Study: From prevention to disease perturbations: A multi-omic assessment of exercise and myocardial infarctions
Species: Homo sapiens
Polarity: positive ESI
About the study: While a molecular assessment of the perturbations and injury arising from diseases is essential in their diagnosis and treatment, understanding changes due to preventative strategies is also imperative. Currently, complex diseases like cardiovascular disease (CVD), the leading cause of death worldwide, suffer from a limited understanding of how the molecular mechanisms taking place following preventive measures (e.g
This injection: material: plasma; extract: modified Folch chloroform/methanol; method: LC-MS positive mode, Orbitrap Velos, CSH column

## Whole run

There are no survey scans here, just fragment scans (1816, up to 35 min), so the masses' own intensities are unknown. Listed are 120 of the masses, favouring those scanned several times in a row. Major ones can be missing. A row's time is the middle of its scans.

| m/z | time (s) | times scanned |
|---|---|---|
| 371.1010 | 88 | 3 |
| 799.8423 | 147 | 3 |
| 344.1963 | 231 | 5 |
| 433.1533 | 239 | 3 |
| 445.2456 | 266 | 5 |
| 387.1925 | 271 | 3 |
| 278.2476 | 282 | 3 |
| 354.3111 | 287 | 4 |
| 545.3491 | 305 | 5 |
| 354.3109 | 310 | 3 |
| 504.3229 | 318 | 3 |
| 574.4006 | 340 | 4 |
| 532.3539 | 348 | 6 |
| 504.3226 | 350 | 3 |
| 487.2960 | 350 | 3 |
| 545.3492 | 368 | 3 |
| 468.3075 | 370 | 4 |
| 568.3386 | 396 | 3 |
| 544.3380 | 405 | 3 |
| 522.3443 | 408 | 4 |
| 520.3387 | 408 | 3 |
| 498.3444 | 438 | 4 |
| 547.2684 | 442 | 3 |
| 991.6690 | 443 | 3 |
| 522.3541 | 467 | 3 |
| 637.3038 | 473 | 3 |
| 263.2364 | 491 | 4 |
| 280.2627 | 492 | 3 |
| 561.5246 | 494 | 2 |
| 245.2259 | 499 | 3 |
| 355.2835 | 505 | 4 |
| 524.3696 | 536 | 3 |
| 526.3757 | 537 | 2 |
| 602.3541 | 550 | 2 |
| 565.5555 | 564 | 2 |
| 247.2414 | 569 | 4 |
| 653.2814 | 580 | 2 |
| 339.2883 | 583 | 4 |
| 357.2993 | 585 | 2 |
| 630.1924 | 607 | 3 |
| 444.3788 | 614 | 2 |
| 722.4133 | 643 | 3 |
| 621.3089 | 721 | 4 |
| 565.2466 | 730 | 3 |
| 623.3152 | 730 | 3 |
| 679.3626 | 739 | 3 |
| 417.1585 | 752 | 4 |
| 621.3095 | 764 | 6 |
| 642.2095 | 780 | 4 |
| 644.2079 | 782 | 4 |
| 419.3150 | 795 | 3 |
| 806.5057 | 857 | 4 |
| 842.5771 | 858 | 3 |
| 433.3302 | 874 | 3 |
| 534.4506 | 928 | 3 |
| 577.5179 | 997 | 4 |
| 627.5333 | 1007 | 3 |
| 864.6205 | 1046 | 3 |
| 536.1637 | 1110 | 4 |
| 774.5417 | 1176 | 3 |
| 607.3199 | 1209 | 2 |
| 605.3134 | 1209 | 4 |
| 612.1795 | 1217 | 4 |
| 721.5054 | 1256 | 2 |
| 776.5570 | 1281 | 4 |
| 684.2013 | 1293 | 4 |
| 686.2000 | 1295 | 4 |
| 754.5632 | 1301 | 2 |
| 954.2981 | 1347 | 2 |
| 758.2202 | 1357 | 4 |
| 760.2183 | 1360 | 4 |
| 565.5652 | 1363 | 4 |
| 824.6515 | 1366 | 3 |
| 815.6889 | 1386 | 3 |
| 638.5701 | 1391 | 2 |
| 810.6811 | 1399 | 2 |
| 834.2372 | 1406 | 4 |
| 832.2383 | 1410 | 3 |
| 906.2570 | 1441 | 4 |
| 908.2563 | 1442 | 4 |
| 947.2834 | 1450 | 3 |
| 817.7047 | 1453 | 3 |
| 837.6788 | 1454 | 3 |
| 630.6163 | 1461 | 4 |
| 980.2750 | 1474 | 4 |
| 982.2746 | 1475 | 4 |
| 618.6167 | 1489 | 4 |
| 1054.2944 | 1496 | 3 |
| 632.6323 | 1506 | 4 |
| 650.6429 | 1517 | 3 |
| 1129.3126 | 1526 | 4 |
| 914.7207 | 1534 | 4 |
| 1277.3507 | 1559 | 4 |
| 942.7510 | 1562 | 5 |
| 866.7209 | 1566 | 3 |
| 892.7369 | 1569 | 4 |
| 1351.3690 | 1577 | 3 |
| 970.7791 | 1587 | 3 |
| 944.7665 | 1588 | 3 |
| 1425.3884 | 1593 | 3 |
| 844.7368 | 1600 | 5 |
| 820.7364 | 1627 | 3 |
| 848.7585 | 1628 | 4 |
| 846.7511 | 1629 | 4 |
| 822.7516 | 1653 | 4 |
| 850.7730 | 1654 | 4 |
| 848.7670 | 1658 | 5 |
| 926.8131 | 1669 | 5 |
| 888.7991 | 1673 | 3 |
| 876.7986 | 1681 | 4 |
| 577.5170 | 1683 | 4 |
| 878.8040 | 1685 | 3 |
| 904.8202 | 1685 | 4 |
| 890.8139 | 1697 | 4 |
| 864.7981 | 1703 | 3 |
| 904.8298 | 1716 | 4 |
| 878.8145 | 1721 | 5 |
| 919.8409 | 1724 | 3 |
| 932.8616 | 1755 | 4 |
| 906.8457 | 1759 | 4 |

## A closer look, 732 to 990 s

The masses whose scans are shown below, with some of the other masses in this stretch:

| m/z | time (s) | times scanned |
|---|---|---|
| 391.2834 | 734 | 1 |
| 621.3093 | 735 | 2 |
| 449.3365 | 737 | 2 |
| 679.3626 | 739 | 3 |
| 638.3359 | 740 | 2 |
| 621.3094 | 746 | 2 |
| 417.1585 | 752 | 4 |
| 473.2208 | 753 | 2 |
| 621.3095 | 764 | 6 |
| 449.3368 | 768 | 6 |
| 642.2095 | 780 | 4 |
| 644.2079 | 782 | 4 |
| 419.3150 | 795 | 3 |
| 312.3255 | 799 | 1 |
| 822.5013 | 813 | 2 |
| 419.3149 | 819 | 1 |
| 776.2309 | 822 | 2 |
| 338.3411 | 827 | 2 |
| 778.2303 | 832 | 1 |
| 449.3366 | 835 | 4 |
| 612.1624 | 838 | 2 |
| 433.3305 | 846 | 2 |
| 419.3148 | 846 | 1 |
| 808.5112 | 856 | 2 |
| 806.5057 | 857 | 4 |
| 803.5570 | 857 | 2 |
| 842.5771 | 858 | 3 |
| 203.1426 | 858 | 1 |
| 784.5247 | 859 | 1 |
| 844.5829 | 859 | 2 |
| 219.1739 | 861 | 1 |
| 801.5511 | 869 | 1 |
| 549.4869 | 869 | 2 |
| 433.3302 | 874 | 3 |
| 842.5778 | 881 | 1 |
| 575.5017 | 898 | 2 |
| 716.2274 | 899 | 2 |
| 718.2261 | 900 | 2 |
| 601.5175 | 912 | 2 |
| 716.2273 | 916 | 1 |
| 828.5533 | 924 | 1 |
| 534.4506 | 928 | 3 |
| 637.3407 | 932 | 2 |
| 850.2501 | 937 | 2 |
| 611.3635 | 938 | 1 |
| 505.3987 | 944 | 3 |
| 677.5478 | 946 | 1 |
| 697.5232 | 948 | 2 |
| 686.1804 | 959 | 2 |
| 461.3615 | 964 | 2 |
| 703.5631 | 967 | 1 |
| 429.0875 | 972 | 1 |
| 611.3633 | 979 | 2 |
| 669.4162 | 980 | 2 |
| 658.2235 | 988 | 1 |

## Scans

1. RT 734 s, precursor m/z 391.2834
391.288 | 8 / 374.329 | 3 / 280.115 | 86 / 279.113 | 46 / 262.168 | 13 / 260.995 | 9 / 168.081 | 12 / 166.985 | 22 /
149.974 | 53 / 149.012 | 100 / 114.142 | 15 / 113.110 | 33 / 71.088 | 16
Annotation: Ion formula C24H39O4+; adduct and structure open. This scan alone may not settle the call. Some main peaks are unassigned, so the spectrum may be mixed.

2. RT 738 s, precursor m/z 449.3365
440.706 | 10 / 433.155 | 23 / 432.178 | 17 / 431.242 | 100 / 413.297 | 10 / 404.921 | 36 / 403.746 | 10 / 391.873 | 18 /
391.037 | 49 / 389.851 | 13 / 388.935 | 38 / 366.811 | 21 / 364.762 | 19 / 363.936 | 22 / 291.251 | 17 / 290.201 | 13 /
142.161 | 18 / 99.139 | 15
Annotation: Ion formula probably C26H45N2O4+. This scan alone may not settle the call. Some main peaks are unassigned, so the spectrum may be mixed.

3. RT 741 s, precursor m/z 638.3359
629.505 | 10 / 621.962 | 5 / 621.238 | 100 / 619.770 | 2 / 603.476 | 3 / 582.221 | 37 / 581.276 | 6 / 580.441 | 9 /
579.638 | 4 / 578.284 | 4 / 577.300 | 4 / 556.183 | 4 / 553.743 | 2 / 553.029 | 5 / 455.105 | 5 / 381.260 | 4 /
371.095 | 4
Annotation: Ion formula probably C33H54NO7P2+. Another ion of the same compound would help confirm this. Some main peaks are unassigned, so the spectrum may be mixed.

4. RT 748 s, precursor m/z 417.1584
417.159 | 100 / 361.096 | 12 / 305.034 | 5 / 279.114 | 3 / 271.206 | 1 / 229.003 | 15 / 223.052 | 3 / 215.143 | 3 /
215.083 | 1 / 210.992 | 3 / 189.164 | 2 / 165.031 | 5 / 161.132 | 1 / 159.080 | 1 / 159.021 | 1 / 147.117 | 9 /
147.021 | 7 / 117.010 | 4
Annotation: [M+H]+ of C19H30O6P2; best candidate, uncertain: CC(C)(C)c1ccc(OP2OCC3(COP(O)OC3)CO2)c(C(C)(C)C)c1.
Peaks: 147.021 C5H8O3P+; 147.117 C11H15+; 159.021 C6H8O3P+; 159.080 C11H11O+; 161.132 C12H17+; 189.164 C14H21+; 210.992 C5H9O5P2+; 215.083 C10H16O3P+; 215.143 C15H19O+; 223.052 C11H12O3P+ (C8H19O3P lost); 229.003 C5H11O6P2+ (C14H20 lost); 279.114 C15H20O3P+ (C4H11O3P lost); 305.034 C11H15O6P2+ (C8H16 lost); 361.096 C15H23O6P2+ (C4H8 lost); 417.159 C19H31O6P2+ precursor
Ranked candidates for C19H30O6P2 [M+H]+: CC(C)(C)c1ccc(OP2OCC3(COP(O)OC3)CO2)c(C(C)(C)C)c1, p=0.58; something else, p=0.42

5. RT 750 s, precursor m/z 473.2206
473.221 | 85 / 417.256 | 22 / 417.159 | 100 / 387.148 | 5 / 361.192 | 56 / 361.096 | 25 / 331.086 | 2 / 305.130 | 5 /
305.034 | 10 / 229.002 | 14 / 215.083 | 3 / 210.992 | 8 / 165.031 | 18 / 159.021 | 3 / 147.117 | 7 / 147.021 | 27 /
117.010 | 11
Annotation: Losses from the precursor: C4H8 to 417.159. Fragments with one fitting formula: 147.117 C11H15+.

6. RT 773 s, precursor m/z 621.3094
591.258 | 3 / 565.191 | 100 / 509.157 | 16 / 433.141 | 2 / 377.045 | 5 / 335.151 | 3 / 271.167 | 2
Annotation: Ion formula probably C33H51O7P2+. This scan alone may not settle the call. Some main peaks are unassigned, so the spectrum may be mixed.

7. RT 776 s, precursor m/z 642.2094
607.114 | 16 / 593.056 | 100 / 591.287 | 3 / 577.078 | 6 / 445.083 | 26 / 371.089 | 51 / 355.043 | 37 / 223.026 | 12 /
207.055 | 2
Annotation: Reads as siloxane background ion. This scan alone may not settle the call.

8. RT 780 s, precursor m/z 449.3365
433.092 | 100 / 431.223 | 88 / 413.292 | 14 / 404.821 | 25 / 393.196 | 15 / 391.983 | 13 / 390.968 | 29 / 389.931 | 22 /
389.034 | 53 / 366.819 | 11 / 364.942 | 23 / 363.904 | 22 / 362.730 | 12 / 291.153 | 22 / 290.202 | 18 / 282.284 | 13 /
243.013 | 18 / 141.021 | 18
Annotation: Ion formula C26H45N2O4+; adduct and structure open. This scan alone may not settle the call. Some main peaks are unassigned, so the spectrum may be mixed.

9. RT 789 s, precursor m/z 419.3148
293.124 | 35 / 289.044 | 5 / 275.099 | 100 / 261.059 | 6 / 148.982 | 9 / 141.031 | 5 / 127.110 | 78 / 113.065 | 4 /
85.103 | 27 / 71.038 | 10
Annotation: Ion formula probably C26H43O4+. This scan alone may not settle the call. Some main peaks are unassigned, so the spectrum may be mixed.

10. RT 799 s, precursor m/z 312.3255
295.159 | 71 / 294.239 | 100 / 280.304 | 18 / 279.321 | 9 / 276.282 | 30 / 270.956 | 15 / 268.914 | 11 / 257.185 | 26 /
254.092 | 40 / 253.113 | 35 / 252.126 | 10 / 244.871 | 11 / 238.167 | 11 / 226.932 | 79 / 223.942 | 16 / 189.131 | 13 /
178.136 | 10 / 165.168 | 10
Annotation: Ion formula probably C20H42NO+. Some main peaks are unassigned, so the spectrum may be mixed.

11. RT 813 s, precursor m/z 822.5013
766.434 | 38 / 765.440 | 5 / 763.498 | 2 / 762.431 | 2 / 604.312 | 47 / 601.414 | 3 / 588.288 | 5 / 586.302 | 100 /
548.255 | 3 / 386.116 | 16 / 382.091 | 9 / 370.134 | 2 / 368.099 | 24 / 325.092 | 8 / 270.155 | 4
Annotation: Ion C48H69N3NaO7+, likely [M+Na]+ of C48H69N3O7; structure open. This scan alone may not settle the call.
Peaks: 368.099 C20H15N3NaO3+; 604.312 C36H43N3NaO4+
Ranked candidates for C48H69N3O7 [M+Na]+: CC(C)(C)c1cc(Cn2c(=O)n(Cc3cc(C(C)(C)C)c(O)c(C(C)(C)C)c3)c(=O)n(Cc3cc(C(C)(C)C)c(O)c(C(C)(C)CO)c3)c2=O)cc(C(C)(C)C)c1O (in silico), p=0.05; CC(C)(C)c1cc(Cn2c(=O)n(Cc3cc(C(C)(C)C)c(O)c(C(C)(C)C)c3)c(=O)n(C(O)c3cc(C(C)(C)C)c(O)c(C(C)(C)C)c3)c2=O)cc(C(C)(C)C)c1O (in silico), p=0.03; CC(C)(C)c1cc(Cn2c(=O)n(Cc3cc(C(C)(C)C)c(O)c(C(C)(C)C)c3)c(=O)n(Cc3cc(C(C)(C)C)c(O)c(C(C)(C)C)c3O)c2=O)cc(C(C)(C)C)c1O (in silico), p=0.03; something else, p=0.89

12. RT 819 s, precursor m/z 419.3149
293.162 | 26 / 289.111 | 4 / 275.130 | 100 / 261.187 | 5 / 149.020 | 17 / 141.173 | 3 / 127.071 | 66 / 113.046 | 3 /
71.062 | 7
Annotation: Ion formula C26H43O4+; adduct and structure open. This scan alone may not settle the call. Some main peaks are unassigned, so the spectrum may be mixed.

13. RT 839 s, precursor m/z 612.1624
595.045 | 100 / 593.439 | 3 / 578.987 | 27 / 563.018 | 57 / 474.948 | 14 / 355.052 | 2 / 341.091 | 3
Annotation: Reads as siloxane background ion. This scan alone may not settle the call.

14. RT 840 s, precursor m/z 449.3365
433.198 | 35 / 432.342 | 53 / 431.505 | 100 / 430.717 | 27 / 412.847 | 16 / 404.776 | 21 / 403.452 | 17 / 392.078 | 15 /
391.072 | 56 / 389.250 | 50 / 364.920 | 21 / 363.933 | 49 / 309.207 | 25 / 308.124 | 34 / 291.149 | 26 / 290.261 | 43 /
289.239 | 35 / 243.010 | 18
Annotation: Ion formula probably C26H45N2O4+. This scan alone may not settle the call. Some main peaks are unassigned, so the spectrum may be mixed.

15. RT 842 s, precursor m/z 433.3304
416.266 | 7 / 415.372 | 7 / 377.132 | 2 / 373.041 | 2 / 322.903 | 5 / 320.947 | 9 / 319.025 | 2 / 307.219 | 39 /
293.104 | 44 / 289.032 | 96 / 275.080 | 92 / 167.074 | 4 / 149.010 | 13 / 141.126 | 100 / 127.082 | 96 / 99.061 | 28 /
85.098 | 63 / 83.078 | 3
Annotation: Ion formula probably C27H45O4+. Some main peaks are unassigned, so the spectrum may be mixed.

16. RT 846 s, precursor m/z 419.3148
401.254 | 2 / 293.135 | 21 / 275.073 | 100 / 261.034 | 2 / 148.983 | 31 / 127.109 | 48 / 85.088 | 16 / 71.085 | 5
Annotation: Ion formula C26H43O4+; adduct and structure open. This scan alone may not settle the call. Some main peaks are unassigned, so the spectrum may be mixed.

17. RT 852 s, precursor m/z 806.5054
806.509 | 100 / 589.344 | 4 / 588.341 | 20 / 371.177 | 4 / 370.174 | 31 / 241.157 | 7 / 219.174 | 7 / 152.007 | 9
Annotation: [M+Na]+ of C48H69N3O6; a weak lead is CC(C)Cc1cc(Cn2c(=O)n(Cc3cc(CC(C)C)c(O)c(C(C)(C)C)c3)c(=O)n(Cc3cc(CC(C)C)c(O)c(C(C)(C)C)c3)c2=O)cc(C(C)(C)C)c1O or something close to it. Class: Benzene and substituted derivatives.
Peaks: 152.007 C3H3N3NaO3+; 219.174 C15H23O+; 241.157 C15H22NaO+; 370.174 C18H25N3NaO4+; 806.509 C48H69N3NaO6+ precursor

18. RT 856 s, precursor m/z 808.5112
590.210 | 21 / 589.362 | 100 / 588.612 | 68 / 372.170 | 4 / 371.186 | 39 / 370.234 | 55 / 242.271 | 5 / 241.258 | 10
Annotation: Ion formula probably C48H69N3NaO6+. What was isolated is the M+2 isotope of that ion.

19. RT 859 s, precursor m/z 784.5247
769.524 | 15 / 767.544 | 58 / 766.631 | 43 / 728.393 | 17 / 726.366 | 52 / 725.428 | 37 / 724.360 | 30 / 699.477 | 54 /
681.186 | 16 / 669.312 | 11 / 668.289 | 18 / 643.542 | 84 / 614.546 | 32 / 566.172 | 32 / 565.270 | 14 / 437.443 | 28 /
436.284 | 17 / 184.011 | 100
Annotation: Elutes with scan 17, and the two masses fit one molecule, C48H69N3O6, as [M+Na]+ there and [M+H]+ here. The ion is then C48H70N3O6+.

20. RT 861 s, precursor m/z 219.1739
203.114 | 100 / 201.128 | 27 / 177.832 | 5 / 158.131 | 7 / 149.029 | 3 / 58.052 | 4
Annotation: Ion formula probably C15H23O+. This scan alone may not settle the call. Some main peaks are unassigned, so the spectrum may be mixed.

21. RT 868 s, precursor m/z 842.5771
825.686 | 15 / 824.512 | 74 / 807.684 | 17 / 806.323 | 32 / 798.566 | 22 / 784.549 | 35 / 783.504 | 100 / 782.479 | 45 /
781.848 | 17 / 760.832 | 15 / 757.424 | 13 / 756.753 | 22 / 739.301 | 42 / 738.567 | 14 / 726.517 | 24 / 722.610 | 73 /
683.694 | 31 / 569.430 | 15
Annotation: Ion formula probably C50H76N5O6+. Another ion of the same compound would help confirm this.

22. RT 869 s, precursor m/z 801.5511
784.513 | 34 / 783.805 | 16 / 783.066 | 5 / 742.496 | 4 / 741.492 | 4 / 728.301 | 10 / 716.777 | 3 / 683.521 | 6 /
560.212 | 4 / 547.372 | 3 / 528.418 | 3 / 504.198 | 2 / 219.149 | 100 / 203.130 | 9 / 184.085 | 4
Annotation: [M+NH4]+ of C48H69N3O6; a weak lead is Irganox 3114, CC(C)(C)c1cc(Cn2c(=O)n(Cc3cc(C(C)(C)C)c(O)c(C(C)(C)C)c3)c(=O)n(Cc3cc(C(C)(C)C)c(O)c(C(C)(C)C)c3)c2=O)cc(C(C)(C)C)c1O or something close to it. This scan alone may not settle the call.
Peaks: 219.149 C13H19N2O+; 741.492 C45H65N4O5+ (C3H8O lost)
Ranked candidates for C48H69N3O6 [M+NH4]+: Irganox 3114, CC(C)(C)c1cc(Cn2c(=O)n(Cc3cc(C(C)(C)C)c(O)c(C(C)(C)C)c3)c(=O)n(Cc3cc(C(C)(C)C)c(O)c(C(C)(C)C)c3)c2=O)cc(C(C)(C)C)c1O, p=0.28; something else, p=0.72

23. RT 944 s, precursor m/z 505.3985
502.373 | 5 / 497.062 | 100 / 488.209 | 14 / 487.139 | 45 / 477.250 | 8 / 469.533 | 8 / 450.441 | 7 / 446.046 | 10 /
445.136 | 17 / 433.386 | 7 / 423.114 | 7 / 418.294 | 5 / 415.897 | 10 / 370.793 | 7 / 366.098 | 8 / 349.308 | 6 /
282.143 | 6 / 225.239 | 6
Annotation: Reads as siloxane background ion. This scan alone may not settle the call.

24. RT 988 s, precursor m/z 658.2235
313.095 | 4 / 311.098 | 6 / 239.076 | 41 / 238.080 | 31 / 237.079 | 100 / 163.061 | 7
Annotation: Formula candidates: C34H37NNaO11+, score 0.28.

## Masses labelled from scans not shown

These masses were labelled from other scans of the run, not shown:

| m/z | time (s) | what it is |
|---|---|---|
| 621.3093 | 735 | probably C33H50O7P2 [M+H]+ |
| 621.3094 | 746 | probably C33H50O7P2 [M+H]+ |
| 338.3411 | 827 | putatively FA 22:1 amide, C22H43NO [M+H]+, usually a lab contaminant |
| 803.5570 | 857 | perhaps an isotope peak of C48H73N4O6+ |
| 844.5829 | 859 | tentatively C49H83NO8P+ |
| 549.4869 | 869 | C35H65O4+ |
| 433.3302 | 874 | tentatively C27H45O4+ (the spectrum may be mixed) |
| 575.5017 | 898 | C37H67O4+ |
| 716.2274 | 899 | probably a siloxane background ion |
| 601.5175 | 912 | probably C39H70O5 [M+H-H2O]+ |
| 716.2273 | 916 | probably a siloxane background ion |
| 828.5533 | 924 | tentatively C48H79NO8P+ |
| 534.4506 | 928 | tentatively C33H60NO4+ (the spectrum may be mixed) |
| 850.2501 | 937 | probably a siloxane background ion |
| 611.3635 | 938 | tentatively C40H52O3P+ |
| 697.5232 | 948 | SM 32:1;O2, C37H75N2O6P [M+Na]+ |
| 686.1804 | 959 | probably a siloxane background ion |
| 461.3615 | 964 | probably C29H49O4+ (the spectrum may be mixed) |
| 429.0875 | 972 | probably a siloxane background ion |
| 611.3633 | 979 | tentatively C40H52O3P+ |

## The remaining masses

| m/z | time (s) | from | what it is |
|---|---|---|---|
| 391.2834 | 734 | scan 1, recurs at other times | probably C24H39O4+ (the spectrum may be mixed) (perhaps background, or a peak's tail) |
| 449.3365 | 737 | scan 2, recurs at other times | tentatively C26H45N2O4+ (the spectrum may be mixed) (perhaps background, or a peak's tail) |
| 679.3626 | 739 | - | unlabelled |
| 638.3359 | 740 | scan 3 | tentatively C33H54NO7P2+ (the spectrum may be mixed) |
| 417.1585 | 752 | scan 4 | tentatively CC(C)(C)c1ccc(OP2OCC3(COP(O)OC3)CO2)c(C(C)(C)C)c1, C19H30O6P2 [M+H]+, usually a lab contaminant |
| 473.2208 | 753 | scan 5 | unlabelled |
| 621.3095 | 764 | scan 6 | tentatively C33H51O7P2+ (the spectrum may be mixed) |
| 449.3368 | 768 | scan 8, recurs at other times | probably C26H45N2O4+ (the spectrum may be mixed) (perhaps background, or a peak's tail) |
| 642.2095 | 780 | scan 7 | probably a siloxane background ion |
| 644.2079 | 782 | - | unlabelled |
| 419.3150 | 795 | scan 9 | tentatively C26H43O4+ (the spectrum may be mixed) |
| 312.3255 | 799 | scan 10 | tentatively C20H42NO+ (the spectrum may be mixed) |
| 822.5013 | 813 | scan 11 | probably C48H69N3O7 [M+Na]+ |
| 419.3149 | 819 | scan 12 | probably C26H43O4+ (the spectrum may be mixed) |
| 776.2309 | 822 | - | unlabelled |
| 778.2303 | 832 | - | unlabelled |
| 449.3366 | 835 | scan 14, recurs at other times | tentatively C26H45N2O4+ (the spectrum may be mixed) (perhaps background, or a peak's tail) |
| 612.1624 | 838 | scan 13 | probably a siloxane background ion |
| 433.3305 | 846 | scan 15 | tentatively C27H45O4+ (the spectrum may be mixed) |
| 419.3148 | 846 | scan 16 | probably C26H43O4+ (the spectrum may be mixed) |
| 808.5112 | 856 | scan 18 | perhaps an isotope peak of C48H69N3NaO6+ |
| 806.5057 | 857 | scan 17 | tentatively CC(C)Cc1cc(Cn2c(=O)n(Cc3cc(CC(C)C)c(O)c(C(C)(C)C)c3)c(=O)n(Cc3cc(CC(C)C)c(O)c(C(C)(C)C)c3)c2=O)cc(C(C)(C)C)c1O or an isomer, C48H69N3O6 [M+Na]+, usually a lab contaminant |
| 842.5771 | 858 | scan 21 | tentatively C50H76N5O6+ |
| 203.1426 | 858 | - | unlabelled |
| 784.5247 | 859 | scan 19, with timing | probably [M+H]+ of the molecule that gives 806.5057 (C48H69N3O6), usually a lab contaminant |
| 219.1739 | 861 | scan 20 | tentatively C15H23O+ (the spectrum may be mixed) |
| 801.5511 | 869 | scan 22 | tentatively Irganox 3114 or an isomer, C48H69N3O6 [M+NH4]+, usually a lab contaminant |
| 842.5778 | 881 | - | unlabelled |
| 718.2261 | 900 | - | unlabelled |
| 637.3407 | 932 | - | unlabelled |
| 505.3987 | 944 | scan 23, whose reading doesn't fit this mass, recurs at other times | unlabelled (perhaps background, or a peak's tail) |
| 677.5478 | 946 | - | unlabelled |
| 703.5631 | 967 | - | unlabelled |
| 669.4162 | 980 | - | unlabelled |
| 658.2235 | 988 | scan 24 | unlabelled |

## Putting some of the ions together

- At 857 s, 2 masses probably come from one molecule, tentatively CC(C)Cc1cc(Cn2c(=O)n(Cc3cc(CC(C)C)c(O)c(C(C)(C)C)c3)c(=O)n(Cc3cc(CC(C)C)c(O)c(C(C)(C)C)c3)c2=O)cc(C(C)(C)C)c1O or an isomer (C48H69N3O6), usually a lab contaminant: 806.5057 [M+Na]+ and 784.5247 [M+H]+.